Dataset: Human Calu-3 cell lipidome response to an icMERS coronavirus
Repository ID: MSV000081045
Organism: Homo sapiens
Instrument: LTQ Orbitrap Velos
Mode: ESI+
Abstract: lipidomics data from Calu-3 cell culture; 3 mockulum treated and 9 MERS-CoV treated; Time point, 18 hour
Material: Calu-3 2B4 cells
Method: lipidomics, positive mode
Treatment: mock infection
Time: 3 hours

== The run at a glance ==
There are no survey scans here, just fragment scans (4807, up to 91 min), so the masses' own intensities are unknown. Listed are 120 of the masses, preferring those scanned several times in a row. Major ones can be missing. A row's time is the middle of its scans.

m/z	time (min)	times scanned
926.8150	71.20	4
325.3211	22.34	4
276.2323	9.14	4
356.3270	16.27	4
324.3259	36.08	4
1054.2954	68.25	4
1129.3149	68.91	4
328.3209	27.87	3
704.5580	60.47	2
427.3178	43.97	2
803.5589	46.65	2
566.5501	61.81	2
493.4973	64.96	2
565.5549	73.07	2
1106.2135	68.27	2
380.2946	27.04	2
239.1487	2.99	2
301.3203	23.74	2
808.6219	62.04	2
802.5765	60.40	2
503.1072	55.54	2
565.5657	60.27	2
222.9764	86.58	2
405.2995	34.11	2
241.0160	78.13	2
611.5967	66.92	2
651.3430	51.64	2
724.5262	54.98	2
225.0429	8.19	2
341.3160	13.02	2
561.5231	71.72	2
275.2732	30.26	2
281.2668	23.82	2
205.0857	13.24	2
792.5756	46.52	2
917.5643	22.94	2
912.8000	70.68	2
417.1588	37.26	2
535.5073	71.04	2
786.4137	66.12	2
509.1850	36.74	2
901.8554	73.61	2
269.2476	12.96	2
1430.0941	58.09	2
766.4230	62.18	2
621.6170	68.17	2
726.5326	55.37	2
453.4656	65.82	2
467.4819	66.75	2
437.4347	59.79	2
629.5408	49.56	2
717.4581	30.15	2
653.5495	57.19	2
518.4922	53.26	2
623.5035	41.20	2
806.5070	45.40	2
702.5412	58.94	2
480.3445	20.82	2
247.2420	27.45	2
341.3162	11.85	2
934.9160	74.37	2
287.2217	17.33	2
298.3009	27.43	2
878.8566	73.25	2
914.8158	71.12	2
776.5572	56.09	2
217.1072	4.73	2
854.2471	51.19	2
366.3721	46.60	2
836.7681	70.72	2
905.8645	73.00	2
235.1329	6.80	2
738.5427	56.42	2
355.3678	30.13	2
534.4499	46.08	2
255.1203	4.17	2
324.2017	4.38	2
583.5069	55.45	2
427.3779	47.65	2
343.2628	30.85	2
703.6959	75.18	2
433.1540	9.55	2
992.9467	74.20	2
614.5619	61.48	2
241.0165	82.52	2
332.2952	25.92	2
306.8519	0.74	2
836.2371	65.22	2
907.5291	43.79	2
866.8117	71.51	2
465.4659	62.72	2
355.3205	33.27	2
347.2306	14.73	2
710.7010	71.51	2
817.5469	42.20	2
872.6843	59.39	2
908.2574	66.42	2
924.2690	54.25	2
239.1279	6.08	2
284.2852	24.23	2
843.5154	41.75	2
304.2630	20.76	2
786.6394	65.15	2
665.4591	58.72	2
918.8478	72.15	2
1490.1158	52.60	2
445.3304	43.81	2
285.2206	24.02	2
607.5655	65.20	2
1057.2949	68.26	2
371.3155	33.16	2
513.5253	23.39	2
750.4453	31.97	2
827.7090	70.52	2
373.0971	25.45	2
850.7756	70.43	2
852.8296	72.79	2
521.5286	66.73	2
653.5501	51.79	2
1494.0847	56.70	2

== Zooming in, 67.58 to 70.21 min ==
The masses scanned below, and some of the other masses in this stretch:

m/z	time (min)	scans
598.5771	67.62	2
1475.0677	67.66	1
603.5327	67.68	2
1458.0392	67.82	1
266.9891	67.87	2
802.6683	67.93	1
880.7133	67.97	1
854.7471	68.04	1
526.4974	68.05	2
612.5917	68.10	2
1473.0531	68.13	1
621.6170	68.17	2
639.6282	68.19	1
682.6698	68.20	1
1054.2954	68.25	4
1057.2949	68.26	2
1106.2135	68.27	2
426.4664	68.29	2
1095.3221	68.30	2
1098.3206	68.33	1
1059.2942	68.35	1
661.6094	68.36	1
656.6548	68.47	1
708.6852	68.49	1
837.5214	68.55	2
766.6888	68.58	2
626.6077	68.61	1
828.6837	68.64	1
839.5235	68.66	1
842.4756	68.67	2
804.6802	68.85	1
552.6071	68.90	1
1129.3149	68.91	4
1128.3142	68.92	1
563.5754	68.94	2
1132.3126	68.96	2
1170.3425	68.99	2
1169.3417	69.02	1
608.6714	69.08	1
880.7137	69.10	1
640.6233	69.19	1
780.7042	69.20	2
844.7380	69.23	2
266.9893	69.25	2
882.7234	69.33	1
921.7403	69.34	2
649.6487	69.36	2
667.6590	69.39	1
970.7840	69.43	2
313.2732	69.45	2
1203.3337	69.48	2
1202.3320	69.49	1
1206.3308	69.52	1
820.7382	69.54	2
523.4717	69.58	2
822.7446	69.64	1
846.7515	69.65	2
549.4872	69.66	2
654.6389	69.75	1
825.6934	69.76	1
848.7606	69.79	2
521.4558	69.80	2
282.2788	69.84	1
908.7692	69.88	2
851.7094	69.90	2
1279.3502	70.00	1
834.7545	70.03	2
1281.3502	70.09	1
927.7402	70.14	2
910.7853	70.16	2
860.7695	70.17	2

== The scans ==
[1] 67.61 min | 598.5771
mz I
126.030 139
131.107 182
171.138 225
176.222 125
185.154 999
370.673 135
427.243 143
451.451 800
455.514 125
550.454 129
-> Tentative composition C37H76NO4+.
Peaks: 131.107: C7H15O2+ | 171.138: C10H19O2+ | 185.154: C11H21O2+ | 451.451: C30H59O2+

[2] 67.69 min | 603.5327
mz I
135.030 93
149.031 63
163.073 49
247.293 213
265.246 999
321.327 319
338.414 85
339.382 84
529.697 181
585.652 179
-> The ion is C39H71O4+. This scan alone may not settle the call.

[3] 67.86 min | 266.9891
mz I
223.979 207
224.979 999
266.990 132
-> Reads as inorganic or metal-containing ion.

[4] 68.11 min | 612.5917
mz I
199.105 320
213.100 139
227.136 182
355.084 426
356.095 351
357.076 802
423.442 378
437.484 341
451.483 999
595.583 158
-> Tentative composition C38H78NO4+. Much of the strong signal is not assigned to this ion.

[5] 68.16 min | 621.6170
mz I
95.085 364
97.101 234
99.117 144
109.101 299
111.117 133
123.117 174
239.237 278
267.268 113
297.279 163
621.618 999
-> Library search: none. Tentative formulas, best first: C41H81O3+, score 0.86. If right, neutral C41H80O3, [M+H]+. Under C41H81O3+: fragment formulas: 297.279 C19H37O2+, 267.268 C18H35O+, 239.237 C16H31O+, 123.117 C9H15+, 111.117 C8H15+, 109.101 C8H13+, 99.117 C7H15+, 97.101 C7H13+, 95.085 C7H11+.

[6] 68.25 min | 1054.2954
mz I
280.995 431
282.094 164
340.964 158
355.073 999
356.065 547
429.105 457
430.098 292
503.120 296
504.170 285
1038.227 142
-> Reads as siloxane background ion. This scan alone may not settle the call.

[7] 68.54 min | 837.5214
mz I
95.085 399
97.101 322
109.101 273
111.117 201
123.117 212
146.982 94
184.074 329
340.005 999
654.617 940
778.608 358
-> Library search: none. No confident formula. Small ions: 123.117 C9H15+, 111.117 C8H15+, 109.101 C8H13+, 97.101 C7H13+, 95.085 C7H11+.

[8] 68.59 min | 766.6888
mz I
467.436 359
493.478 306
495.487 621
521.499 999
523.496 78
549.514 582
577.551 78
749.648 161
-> Tentative composition C47H92NO6+.

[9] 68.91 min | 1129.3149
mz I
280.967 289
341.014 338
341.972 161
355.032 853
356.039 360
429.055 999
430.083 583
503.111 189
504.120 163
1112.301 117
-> Reads as siloxane background ion. This scan alone may not settle the call.

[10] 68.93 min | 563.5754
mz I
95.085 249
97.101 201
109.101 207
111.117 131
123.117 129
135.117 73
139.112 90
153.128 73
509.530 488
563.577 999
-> Tentative composition C38H75O2+. This scan alone may not settle the call.
Peaks: 95.085: C7H11+ | 97.101: C7H13+ | 109.101: C8H13+ | 111.117: C8H15+ | 123.117: C9H15+ | 135.117: C10H15+ | 139.112: C9H15O+ | 153.128: C10H17O+ | 509.530: C34H69O2+ (loss of C4H6) | 563.577: precursor

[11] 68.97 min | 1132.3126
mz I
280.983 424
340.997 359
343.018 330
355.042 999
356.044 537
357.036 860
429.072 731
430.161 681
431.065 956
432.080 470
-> Reads as siloxane background ion. This scan alone may not settle the call.

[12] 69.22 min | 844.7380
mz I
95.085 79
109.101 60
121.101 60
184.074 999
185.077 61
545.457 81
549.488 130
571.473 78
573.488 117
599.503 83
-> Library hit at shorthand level: TG 50:4 | C53H94O6 | [M+NH4]+. Belongs to triacylglycerol.
Peaks: 95.085: C7H11+ | 109.101: C8H13+ | 121.101: C9H13+ | 545.457: C35H61O4+ | 549.488: C35H65O4+ | 571.473: C37H63O4+ | 573.488: C37H65O4+ | 599.503: C39H67O4+

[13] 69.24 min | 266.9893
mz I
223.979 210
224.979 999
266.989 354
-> Reads as inorganic or metal-containing ion.

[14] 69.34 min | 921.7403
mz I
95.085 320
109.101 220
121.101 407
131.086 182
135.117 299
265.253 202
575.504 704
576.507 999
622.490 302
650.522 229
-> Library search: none. No confident formula. Small ions: 135.117 C10H15+, 131.086 C10H11+, 121.101 C9H13+, 109.101 C8H13+, 95.085 C7H11+.

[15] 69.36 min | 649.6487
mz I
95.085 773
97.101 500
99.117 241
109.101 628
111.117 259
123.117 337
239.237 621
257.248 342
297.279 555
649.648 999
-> Tentative composition C43H85O3+. Another ion of the same compound would help confirm this.
Peaks: 95.085: C7H11+ | 97.101: C7H13+ | 99.117: C7H15+ | 109.101: C8H13+ | 111.117: C8H15+ | 123.117: C9H15+ | 239.237: C16H31O+ | 257.248: C16H33O2+ | 297.279: C19H37O2+ | 649.648: precursor

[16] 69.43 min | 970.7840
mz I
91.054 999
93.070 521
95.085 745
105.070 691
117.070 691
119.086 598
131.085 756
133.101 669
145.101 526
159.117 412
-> Level 4: C63H100O6 | [M+NH4]+.
Peaks: 91.054: C7H7+ | 93.070: C7H9+ | 95.085: C7H11+ | 105.070: C8H9+ | 117.070: C9H9+ | 119.086: C9H11+ | 131.085: C10H11+ | 133.101: C10H13+ | 145.101: C11H13+ | 159.117: C12H15+

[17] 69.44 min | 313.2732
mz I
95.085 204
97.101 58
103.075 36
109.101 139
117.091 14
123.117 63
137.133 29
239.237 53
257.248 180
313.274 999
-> The ion is C19H37O3+. Class: Glycerolipids.
Peaks: 95.085: C7H11+ | 97.101: C7H13+ | 103.075: C5H11O2+ | 109.101: C8H13+ | 117.091: C6H13O2+ | 123.117: C9H15+ | 137.133: C10H17+ | 239.237: C16H31O+ (loss of C3H6O2) | 257.248: C16H33O2+ (loss of C3H4O) | 313.274: precursor

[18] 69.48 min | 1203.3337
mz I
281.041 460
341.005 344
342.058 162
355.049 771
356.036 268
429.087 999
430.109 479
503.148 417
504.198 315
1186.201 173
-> Reads as siloxane background ion. This scan alone may not settle the call.

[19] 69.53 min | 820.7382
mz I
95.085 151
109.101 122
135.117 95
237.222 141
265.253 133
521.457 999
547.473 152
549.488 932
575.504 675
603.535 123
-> Lipid: TG 48:2 (C51H94O6, [M+NH4]+). Sum composition; the individual chains are not resolved.
Peaks: 95.085: C7H11+ | 109.101: C8H13+ | 135.117: C10H15+ | 237.222: C16H29O+ | 265.253: C18H33O+ | 521.457: C33H61O4+ | 547.473: C35H63O4+ | 549.488: C35H65O4+ | 575.504: C37H67O4+ | 603.535: C39H71O4+

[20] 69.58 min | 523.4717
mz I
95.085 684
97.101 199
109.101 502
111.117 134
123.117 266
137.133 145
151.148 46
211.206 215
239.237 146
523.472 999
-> The ion is C33H63O4+. Class: Glycerolipids.
Peaks: 95.085: C7H11+ | 97.101: C7H13+ | 109.101: C8H13+ | 111.117: C8H15+ | 123.117: C9H15+ | 137.133: C10H17+ | 151.148: C11H19+ | 211.206: C14H27O+ | 239.237: C16H31O+ | 523.472: precursor

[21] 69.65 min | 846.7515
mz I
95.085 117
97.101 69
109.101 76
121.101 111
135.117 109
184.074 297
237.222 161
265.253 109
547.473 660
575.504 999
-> triacylglycerol; TG 50:3; C53H96O6; [M+NH4]+.
Peaks: 95.085: C7H11+ | 97.101: C7H13+ | 109.101: C8H13+ | 121.101: C9H13+ | 135.117: C10H15+ | 237.222: C16H29O+ | 265.253: C18H33O+ | 547.473: C35H63O4+ | 575.504: C37H67O4+

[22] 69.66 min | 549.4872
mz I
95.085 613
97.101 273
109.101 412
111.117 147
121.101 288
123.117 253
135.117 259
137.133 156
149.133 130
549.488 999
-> The ion is C35H65O4+. Class: Glycerolipids.
Peaks: 95.085: C7H11+ | 97.101: C7H13+ | 109.101: C8H13+ | 111.117: C8H15+ | 121.101: C9H13+ | 123.117: C9H15+ | 135.117: C10H15+ | 137.133: C10H17+ | 149.133: C11H17+ | 549.488: precursor

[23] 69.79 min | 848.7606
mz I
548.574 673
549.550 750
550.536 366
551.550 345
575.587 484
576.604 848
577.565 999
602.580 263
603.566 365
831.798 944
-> Tentative composition C53H100NO6+. What was isolated is the M+2 isotope of that ion.

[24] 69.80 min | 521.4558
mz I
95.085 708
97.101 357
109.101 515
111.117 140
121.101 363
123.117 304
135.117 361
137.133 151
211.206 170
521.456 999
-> Ion C33H61O4+, likely [M+H-H2O]+ of C33H62O5; structure open. Class: Glycerolipids.
Peaks: 95.085: C7H11+ | 97.101: C7H13+ | 109.101: C8H13+ | 111.117: C8H15+ | 121.101: C9H13+ | 123.117: C9H15+ | 135.117: C10H15+ | 137.133: C10H17+ | 211.206: C14H27O+ | 521.456: precursor

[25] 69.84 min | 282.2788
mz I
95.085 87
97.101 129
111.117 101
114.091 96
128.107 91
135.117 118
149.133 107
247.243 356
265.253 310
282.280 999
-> FA 18:1 amide, C18H35NO, [M+H]+ (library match). Class: fatty acid amide.
Peaks: 95.085: C7H11+ | 97.101: C7H13+ | 111.117: C8H15+ | 114.091: C6H12NO+ | 128.107: C7H14NO+ | 135.117: C10H15+ | 149.133: C11H17+ | 247.243: C18H31+ (loss of H2O + NH3) | 265.253: C18H33O+ (loss of NH3) | 282.280: precursor

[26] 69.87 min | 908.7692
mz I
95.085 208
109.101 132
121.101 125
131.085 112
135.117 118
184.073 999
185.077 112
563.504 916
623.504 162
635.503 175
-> triacylglycerol; TG 55:7; C58H98O6; [M+NH4]+.
Peaks: 95.085: C7H11+ | 109.101: C8H13+ | 121.101: C9H13+ | 131.085: C10H11+ | 135.117: C10H15+ | 563.504: C36H67O4+ | 623.504: C41H67O4+ | 635.503: C42H67O4+

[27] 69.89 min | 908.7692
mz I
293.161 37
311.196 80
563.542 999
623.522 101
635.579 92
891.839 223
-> Tentative composition C58H102NO6+.
Peaks: 635.579: C44H75O2+

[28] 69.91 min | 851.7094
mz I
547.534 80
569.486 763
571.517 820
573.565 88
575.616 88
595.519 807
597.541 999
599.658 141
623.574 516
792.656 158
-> Tentative composition C53H96NaO6+. This scan alone may not settle the call.

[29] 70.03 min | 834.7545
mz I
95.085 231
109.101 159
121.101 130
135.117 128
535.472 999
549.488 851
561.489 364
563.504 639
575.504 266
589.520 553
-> [M+NH4]+ of TG 49:2, C52H96O6 (rule-based lipid annotation).
Peaks: 95.085: C7H11+ | 109.101: C8H13+ | 121.101: C9H13+ | 135.117: C10H15+ | 535.472: C34H63O4+ | 549.488: C35H65O4+ | 561.489: C36H65O4+ | 563.504: C36H67O4+ | 575.504: C37H67O4+ | 589.520: C38H69O4+

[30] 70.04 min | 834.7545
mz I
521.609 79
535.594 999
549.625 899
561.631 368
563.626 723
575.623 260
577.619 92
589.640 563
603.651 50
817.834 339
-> The ion is C52H100NO6+. This scan alone may not settle the call.

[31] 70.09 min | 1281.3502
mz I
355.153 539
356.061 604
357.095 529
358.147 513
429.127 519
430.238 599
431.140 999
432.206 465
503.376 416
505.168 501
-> Reads as siloxane background ion. This scan alone may not settle the call.

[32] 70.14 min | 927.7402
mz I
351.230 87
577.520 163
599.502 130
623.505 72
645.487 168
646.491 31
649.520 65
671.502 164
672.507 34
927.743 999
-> Tentative composition C59H100NaO6+.
Peaks: 351.230: C22H32NaO2+ | 577.520: C37H69O4+ | 623.505: C41H67O4+ | 649.520: C43H69O4+ | 671.502: C43H68NaO4+ | 927.743: precursor

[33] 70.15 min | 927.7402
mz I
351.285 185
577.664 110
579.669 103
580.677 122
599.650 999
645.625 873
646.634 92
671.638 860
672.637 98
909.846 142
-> The ion is C59H100NaO6+. This scan alone may not settle the call.

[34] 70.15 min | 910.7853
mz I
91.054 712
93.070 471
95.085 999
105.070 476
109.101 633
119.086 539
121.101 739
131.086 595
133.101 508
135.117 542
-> The ion is C58H104NO6+. Class: Glycerolipids.
Peaks: 91.054: C7H7+ | 93.070: C7H9+ | 95.085: C7H11+ | 105.070: C8H9+ | 109.101: C8H13+ | 119.086: C9H11+ | 121.101: C9H13+ | 131.086: C10H11+ | 133.101: C10H13+ | 135.117: C10H15+

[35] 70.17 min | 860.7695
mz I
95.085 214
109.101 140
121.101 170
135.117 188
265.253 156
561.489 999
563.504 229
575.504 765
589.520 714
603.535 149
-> Level 3: TG 51:3 | C54H98O6 | [M+NH4]+. Sum composition; the individual chains are not resolved.
Peaks: 95.085: C7H11+ | 109.101: C8H13+ | 121.101: C9H13+ | 135.117: C10H15+ | 265.253: C18H33O+ | 561.489: C36H65O4+ | 563.504: C36H67O4+ | 575.504: C37H67O4+ | 589.520: C38H69O4+ | 603.535: C39H71O4+

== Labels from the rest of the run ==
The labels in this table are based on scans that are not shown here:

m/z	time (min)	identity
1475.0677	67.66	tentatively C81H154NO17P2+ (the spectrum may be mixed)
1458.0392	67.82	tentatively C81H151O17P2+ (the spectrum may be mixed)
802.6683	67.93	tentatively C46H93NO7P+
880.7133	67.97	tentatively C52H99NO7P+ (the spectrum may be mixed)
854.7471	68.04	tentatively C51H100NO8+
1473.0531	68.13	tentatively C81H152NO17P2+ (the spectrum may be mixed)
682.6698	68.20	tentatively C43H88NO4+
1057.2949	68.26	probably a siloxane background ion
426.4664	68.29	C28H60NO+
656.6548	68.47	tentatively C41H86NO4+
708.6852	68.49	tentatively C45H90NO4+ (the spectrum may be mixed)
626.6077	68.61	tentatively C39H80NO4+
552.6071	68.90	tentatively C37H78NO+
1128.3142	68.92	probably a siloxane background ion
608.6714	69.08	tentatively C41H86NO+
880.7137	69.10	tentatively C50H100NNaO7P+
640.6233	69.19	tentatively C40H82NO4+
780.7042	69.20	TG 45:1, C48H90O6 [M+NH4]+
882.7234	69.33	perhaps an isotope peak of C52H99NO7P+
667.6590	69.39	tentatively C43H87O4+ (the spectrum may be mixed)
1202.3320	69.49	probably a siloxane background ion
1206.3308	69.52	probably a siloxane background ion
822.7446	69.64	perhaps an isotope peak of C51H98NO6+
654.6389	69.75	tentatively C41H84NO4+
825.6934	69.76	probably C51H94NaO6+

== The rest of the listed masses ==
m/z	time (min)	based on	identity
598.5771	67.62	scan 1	tentatively C37H76NO4+
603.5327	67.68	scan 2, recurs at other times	probably C39H71O4+ (perhaps background, or a peak's tail)
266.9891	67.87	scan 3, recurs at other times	probably an inorganic or metal-containing ion (perhaps background, or a peak's tail)
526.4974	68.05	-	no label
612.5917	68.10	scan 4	tentatively C38H78NO4+ (the spectrum may be mixed)
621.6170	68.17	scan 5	no label
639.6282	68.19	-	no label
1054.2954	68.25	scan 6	probably a siloxane background ion
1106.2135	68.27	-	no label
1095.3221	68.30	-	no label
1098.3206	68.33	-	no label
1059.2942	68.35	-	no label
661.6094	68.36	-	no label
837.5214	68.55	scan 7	no label
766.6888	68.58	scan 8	tentatively C47H92NO6+
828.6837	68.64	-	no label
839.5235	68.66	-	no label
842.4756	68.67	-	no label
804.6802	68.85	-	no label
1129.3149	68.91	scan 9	probably a siloxane background ion
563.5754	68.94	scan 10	tentatively C38H75O2+
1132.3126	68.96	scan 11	probably a siloxane background ion
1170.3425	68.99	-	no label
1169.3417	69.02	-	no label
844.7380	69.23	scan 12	putatively TG 50:4, C53H94O6 [M+NH4]+
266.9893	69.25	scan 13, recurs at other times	probably an inorganic or metal-containing ion (perhaps background, or a peak's tail)
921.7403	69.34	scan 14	no label
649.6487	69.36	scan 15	tentatively C43H85O3+
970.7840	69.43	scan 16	probably C63H100O6 [M+NH4]+
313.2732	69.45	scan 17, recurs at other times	C19H37O3+ (perhaps background, or a peak's tail)
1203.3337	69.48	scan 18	probably a siloxane background ion
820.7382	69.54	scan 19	TG 48:2, C51H94O6 [M+NH4]+
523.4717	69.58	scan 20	C33H63O4+
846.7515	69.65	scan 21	TG 50:3, C53H96O6 [M+NH4]+
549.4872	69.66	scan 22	C35H65O4+
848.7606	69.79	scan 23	perhaps an isotope peak of C53H100NO6+
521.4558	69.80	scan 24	probably C33H62O5 [M+H-H2O]+
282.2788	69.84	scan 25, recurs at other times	putatively FA 18:1 amide, C18H35NO [M+H]+, usually a lab contaminant (perhaps background, or a peak's tail)
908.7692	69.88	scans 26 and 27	TG 55:7, C58H98O6 [M+NH4]+
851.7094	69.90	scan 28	tentatively C53H96NaO6+
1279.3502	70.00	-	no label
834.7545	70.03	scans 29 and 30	TG 49:2, C52H96O6 [M+NH4]+
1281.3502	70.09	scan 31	probably a siloxane background ion
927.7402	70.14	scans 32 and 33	tentatively C59H100NaO6+
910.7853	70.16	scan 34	C58H104NO6+
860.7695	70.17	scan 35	TG 51:3, C54H98O6 [M+NH4]+